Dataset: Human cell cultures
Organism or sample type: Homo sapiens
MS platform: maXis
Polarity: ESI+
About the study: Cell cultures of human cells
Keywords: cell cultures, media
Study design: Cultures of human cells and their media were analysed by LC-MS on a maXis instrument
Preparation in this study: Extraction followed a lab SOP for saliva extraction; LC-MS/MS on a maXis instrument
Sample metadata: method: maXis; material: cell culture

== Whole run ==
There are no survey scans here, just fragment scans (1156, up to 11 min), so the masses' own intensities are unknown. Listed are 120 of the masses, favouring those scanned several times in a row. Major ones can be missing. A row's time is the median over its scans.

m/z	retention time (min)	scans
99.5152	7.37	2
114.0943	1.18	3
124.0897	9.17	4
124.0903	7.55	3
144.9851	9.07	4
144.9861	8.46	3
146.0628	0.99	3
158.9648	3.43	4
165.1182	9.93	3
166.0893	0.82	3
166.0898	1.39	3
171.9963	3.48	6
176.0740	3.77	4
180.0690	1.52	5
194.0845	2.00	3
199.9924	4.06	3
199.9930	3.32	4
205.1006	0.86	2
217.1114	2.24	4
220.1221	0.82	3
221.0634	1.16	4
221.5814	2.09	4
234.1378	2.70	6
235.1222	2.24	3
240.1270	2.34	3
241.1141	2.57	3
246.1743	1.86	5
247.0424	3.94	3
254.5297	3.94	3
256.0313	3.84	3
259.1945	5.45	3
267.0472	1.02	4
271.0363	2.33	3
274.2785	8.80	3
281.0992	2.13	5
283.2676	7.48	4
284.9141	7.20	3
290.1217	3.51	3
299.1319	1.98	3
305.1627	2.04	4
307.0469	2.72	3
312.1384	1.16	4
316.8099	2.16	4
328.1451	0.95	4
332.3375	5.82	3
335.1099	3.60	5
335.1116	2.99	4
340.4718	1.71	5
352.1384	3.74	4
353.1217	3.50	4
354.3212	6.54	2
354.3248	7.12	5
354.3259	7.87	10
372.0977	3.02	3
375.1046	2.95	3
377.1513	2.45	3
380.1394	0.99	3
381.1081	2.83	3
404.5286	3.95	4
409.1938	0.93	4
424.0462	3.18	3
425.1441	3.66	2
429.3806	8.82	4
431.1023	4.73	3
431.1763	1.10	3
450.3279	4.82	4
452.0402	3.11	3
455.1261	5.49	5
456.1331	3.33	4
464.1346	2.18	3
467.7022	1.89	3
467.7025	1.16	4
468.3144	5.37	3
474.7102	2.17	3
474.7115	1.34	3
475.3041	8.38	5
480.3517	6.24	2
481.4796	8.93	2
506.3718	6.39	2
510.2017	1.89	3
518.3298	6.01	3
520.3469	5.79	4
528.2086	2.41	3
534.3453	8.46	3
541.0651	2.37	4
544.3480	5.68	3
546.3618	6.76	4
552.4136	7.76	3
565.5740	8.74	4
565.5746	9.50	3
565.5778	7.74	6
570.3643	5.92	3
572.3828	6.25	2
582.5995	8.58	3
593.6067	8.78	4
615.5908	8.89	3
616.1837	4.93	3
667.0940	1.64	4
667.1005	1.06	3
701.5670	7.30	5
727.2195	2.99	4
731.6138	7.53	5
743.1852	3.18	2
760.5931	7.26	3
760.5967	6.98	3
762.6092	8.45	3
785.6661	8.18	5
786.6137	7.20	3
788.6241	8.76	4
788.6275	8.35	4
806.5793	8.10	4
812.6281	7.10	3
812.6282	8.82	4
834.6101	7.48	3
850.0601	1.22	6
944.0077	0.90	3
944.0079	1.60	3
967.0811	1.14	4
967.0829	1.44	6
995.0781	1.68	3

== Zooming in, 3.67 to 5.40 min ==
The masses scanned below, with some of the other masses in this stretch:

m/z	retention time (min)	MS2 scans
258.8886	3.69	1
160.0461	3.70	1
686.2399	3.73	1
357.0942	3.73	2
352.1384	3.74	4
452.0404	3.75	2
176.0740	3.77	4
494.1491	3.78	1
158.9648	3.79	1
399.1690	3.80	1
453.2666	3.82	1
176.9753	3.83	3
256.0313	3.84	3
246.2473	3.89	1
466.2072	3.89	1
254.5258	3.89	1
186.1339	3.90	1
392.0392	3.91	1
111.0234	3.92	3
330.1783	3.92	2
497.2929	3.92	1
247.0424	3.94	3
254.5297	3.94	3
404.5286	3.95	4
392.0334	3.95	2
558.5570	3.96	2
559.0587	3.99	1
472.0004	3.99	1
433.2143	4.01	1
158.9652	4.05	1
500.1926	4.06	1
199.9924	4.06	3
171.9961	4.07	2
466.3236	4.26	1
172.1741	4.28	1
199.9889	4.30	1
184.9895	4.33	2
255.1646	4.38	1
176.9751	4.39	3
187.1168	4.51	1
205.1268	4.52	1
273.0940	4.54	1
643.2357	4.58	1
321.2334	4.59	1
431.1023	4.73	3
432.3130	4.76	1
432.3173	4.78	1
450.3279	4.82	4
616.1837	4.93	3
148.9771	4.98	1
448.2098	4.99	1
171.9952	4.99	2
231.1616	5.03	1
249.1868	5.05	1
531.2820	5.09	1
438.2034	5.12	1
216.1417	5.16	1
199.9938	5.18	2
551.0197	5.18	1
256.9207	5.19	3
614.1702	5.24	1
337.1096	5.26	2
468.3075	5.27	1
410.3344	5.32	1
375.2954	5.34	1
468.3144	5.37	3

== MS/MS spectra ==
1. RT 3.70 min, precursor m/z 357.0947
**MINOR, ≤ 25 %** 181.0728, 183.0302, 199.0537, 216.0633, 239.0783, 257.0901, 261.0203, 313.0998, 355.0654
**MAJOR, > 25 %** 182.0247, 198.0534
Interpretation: Ion C16H18N2NaO4S+, likely [M+Na]+ of C16H18N2O4S; structure open.
Peak assignments: m/z 313.0998 C15H18N2NaO2S+; m/z 257.0901 C12H14N2NaO3+; m/z 239.0783 C12H12N2NaO2+; m/z 216.0633 C10H11NNaO3+; m/z 198.0534 C10H9NNaO2+; m/z 181.0728 C10H10N2Na+
Structure candidates for C16H18N2O4S [M+Na]+, most likely first: Penicillin G, CC1(C)SC2C(NC(=O)Cc3ccccc3)C(=O)N2C1C(=O)O, p=24%; Cc1ccc(C(=O)NC2C(=O)N3C2SC(C)(C)C3C(=O)O)cc1, p=10%; not listed, p=66%

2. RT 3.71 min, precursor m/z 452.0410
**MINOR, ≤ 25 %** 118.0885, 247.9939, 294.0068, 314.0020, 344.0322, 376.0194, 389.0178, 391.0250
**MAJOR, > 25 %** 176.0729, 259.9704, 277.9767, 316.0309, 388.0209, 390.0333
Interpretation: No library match. Tentative formulas, best first: C17H14N3O10S+, score 0.38. Mass differences fit CH2O2 + H2O to 388.0209. Fragments with one fitting formula: 118.0885 C5H12NO2+.

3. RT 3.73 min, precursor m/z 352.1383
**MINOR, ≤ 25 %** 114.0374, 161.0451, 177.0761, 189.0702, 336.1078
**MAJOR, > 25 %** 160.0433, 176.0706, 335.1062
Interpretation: Elutes with scan 1, and the two masses fit one molecule, C16H18N2O4S, as [M+Na]+ there and [M+NH4]+ here. [M+NH4]+ of C16H18N2O4S; probably Penicillin G, CC1(C)SC2C(NC(=O)Cc3ccccc3)C(=O)N2C1C(=O)O or a near isomer. Likely class: Peptidomimetics.
Peak assignments: m/z 335.1062 C16H19N2O4S+; m/z 176.0706 C10H10NO2+; m/z 160.0433 C6H10NO2S+; m/z 114.0374 C5H8NS+

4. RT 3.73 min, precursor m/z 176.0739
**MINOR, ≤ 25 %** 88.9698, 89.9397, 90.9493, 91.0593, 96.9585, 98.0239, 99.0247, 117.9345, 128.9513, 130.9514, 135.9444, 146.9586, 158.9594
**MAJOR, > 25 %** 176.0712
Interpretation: Ion formula probably C10H10NO2+. This scan alone may not settle the call.

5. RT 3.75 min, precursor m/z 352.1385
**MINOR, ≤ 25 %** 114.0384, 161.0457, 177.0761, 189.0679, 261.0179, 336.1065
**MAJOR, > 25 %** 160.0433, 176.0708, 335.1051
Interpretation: Appears at about the same time as scan 1, and the two masses fit one molecule, C16H18N2O4S, as [M+Na]+ there and [M+NH4]+ here. [M+NH4]+ of C16H18N2O4S; probably Penicillin G, CC1(C)SC2C(NC(=O)Cc3ccccc3)C(=O)N2C1C(=O)O or a near isomer. Likely class: Peptidomimetics.
Peak assignments: m/z 335.1051 C16H19N2O4S+; m/z 176.0708 C10H10NO2+; m/z 160.0433 C6H10NO2S+; m/z 114.0384 C5H8NS+

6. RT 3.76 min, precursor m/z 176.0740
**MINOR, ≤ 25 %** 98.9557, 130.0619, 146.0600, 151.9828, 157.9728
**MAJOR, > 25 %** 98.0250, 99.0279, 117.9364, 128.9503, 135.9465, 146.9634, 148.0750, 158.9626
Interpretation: Ion formula probably C10H10NO2+. This scan alone may not settle the call.

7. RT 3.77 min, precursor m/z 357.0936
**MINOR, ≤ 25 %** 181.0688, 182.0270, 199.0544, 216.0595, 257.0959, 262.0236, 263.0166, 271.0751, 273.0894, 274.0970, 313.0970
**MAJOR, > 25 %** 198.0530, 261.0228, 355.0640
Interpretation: Elutes with scan 3, and together they fit one molecule, C16H18N2O4S, as [M+NH4]+ there and [M+Na]+ here. So this ion is probably C16H18N2NaO4S+.
Peak assignments: m/z 313.0970 C15H18N2NaO2S+; m/z 198.0530 C10H9NNaO2+; m/z 181.0688 C10H13OS+
Structure candidates for C16H18N2O4S [M+Na]+, most likely first: Penicillin G, CC1(C)SC2C(NC(=O)Cc3ccccc3)C(=O)N2C1C(=O)O, p=16%; Cc1ccc(C(=O)NC2C(=O)N3C2SC(C)(C)C3C(=O)O)cc1, p=6%; not listed, p=78%

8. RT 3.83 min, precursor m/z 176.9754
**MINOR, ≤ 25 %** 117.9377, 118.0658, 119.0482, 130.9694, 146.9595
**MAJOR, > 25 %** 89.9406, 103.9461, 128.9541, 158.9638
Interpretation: Likely inorganic or metal-containing ion.

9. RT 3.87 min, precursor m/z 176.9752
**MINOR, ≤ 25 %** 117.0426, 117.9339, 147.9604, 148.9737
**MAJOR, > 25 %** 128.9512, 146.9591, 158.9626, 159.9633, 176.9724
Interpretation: Likely inorganic or metal-containing ion.

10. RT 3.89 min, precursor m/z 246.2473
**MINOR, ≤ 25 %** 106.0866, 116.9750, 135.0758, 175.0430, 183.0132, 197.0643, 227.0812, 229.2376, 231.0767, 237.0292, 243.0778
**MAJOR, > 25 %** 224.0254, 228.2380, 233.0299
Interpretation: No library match. No formula scored well.

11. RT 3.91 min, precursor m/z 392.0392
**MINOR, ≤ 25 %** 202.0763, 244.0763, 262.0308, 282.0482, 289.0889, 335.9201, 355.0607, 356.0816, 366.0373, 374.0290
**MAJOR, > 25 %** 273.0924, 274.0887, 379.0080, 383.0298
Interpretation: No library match. No formula scored well. Mass differences fit H2O to 374.0290.

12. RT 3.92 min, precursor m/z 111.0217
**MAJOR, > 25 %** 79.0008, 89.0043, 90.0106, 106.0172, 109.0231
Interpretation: Ion formula probably C2H8O3P+. Much of the strong signal is not assigned to this ion.

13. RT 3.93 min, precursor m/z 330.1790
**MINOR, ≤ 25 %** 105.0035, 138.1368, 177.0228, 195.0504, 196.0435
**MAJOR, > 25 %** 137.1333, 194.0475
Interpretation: Ion C16H28NO4S+, likely [M+H]+ of C16H27NO4S; structure open.
Peak assignments: m/z 194.0475 C6H12NO4S+; m/z 177.0228 C6H9O4S+; m/z 137.1333 C10H17+
Structure candidates for C16H27NO4S [M+H]+, most likely first: CC1(C)C2CCC1(C)C(OC(=O)CCSCC(N)C(=O)O)C2 (in silico), p=15%; not listed, p=85%

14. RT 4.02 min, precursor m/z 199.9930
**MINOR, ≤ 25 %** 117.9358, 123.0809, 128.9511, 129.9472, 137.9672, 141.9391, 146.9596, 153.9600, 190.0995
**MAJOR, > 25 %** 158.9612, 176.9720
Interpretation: Likely inorganic or metal-containing ion.

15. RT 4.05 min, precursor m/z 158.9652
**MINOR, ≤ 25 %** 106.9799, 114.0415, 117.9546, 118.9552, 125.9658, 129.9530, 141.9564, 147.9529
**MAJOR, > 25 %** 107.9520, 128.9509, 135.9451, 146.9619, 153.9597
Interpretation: Likely salt cluster ion.

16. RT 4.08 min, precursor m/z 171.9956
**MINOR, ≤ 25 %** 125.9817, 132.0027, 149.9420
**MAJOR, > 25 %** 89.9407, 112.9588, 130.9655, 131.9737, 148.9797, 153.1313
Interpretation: Likely inorganic or metal-containing ion.

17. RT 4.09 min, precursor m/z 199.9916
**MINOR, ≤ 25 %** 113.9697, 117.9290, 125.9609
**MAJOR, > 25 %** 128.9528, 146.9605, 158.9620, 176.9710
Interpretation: Likely inorganic or metal-containing ion.

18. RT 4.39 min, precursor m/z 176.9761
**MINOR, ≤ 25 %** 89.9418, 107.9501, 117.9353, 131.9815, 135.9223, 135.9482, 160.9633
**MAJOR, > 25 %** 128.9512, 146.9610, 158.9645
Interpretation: Likely inorganic or metal-containing ion.

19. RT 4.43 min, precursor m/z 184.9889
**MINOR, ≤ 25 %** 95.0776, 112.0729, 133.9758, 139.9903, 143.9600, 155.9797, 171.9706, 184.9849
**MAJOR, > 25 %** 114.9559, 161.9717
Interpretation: Likely inorganic or metal-containing ion. This scan alone may not settle the call.

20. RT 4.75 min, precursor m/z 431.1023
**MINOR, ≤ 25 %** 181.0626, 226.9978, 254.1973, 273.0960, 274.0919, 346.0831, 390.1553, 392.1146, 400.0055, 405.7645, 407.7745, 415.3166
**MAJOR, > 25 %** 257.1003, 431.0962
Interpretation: Ion formula probably C25H19O5S+. This scan alone may not settle the call.

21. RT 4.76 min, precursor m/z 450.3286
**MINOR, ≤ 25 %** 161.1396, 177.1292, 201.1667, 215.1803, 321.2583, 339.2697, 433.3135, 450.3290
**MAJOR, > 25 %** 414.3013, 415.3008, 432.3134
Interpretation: Glycoursodeoxycholic acid, CC(CCC(=O)NCC(=O)O)C1CCC2C3C(O)CC4CC(O)CCC4(C)C3CCC12C or a close isomer (C26H43NO5, [M+H]+). Likely class: Steroids and steroid derivatives.
Peak assignments: m/z 432.3134 C26H42NO4+; m/z 414.3013 C26H40NO3+; m/z 339.2697 C24H35O+; m/z 321.2583 C24H33+; m/z 215.1803 C16H23+; m/z 201.1667 C15H21+; m/z 177.1292 C12H17O+

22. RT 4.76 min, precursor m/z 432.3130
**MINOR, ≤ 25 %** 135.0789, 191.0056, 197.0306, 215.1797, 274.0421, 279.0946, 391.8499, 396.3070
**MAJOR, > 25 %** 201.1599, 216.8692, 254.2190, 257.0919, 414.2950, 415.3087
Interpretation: Ion formula probably C26H42NO4+. This ion alone may not settle the call. Much of the strong signal is not assigned to this ion.

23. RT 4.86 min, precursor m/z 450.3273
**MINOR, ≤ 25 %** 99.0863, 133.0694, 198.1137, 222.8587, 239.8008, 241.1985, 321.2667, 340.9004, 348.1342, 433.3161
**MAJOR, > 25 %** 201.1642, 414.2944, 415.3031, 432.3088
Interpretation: Composition C26H44NO5+; not identified further. Much of the strong signal is not assigned to this ion.

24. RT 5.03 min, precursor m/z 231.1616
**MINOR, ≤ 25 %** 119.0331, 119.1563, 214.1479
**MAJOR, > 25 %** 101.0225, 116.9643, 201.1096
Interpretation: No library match. Tentative formulas, best first: C12H23O4+, score 0.26.

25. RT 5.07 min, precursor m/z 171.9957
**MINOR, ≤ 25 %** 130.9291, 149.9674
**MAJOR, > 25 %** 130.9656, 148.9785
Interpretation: Likely inorganic or metal-containing ion. This scan alone may not settle the call.

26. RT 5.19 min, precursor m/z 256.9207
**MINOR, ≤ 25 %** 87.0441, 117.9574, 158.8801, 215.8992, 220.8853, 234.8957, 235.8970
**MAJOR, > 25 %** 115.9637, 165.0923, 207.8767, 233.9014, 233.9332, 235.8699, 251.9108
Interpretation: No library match. No formula scored well.

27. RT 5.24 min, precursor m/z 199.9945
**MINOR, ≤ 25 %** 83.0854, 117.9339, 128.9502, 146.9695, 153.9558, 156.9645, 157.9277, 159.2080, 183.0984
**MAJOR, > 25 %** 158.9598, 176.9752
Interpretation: Likely inorganic or metal-containing ion.

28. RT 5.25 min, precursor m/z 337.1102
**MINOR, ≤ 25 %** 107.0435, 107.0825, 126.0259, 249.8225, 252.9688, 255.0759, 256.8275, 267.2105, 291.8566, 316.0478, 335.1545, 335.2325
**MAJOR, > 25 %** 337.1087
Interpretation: Composition C18H18NaO5+; not identified further. This ion alone may not settle the call.

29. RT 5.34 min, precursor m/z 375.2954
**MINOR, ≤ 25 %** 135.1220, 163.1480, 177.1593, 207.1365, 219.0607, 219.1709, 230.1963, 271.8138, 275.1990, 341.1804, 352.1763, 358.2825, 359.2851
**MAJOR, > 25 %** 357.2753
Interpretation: Ion formula probably C24H39O3+. This scan alone may not settle the call.

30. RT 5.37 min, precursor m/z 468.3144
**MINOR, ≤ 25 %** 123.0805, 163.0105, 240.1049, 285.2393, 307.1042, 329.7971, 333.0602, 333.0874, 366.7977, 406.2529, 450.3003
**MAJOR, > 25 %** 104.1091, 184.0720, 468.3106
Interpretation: Composition C22H47NO7P+; not identified further. Likely class: Glycerophospholipids.
Peak assignments: m/z 468.3106 C22H47NO7P+ precursor; m/z 450.3003 C22H45NO6P+; m/z 123.0805 C8H11O+; m/z 104.1091 C5H14NO+

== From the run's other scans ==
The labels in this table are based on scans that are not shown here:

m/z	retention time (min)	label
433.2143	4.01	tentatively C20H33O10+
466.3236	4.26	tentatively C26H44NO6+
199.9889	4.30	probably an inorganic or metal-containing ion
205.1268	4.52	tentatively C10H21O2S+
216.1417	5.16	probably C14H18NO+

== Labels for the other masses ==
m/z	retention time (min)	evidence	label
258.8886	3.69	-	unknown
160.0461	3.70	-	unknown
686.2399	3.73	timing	probably [2M+NH4]+ of the molecule that gives 352.1384 (likely Penicillin G or an isomer)
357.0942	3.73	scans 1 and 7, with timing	probably [M+Na]+ of the molecule that gives 352.1384 (likely Penicillin G or an isomer)
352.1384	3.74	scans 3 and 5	likely Penicillin G or an isomer, C16H18N2O4S [M+NH4]+
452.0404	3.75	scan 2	unknown
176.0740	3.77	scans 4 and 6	tentatively C10H10NO2+
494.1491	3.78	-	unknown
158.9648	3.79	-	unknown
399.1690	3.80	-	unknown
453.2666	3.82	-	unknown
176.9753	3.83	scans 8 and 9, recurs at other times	probably an inorganic or metal-containing ion (perhaps background, or a peak's tail)
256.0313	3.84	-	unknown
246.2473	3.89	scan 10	unknown
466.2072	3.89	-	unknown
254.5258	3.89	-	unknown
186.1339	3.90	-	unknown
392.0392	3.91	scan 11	unknown
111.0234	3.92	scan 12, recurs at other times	tentatively C2H8O3P+ (the spectrum may be mixed) (perhaps background, or a peak's tail)
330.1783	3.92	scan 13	probably C16H27NO4S [M+H]+
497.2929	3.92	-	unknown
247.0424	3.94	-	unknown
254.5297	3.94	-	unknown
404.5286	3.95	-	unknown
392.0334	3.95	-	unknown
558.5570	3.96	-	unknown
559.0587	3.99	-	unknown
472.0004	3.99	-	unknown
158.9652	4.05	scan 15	probably a salt cluster ion
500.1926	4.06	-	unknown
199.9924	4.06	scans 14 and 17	probably an inorganic or metal-containing ion
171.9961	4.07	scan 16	probably an inorganic or metal-containing ion
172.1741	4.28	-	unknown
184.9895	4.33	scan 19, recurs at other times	probably an inorganic or metal-containing ion (perhaps background, or a peak's tail)
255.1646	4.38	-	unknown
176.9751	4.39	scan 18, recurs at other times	probably an inorganic or metal-containing ion (perhaps background, or a peak's tail)
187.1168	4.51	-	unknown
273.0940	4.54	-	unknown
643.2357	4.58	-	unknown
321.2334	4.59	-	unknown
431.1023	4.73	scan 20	tentatively C25H19O5S+
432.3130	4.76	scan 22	tentatively C26H42NO4+ (the spectrum may be mixed)
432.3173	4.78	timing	probably [M+H-H2O]+ of the molecule that gives 450.3279 (Glycoursodeoxycholic acid or an isomer)
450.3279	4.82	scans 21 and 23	Glycoursodeoxycholic acid or an isomer, C26H43NO5 [M+H]+
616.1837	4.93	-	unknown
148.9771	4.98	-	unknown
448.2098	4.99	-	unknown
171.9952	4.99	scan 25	probably an inorganic or metal-containing ion
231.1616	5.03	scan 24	unknown
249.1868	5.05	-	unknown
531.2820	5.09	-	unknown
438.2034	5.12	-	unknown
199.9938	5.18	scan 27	probably an inorganic or metal-containing ion
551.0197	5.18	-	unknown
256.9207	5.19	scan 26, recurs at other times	unknown (perhaps background, or a peak's tail)
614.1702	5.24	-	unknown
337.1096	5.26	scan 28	probably C18H18NaO5+
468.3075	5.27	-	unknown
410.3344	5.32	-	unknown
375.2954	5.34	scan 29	tentatively C24H39O3+
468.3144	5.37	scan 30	C22H47NO7P+

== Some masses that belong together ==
- At 3.74 min, 3 masses probably come from one molecule, likely Penicillin G or an isomer (C16H18N2O4S): 352.1384 [M+NH4]+, 357.0942 [M+Na]+ and 686.2399 [2M+NH4]+.
- At 4.82 min, 2 masses probably come from one molecule, Glycoursodeoxycholic acid or an isomer (C26H43NO5): 450.3279 [M+H]+ and 432.3173 [M+H-H2O]+.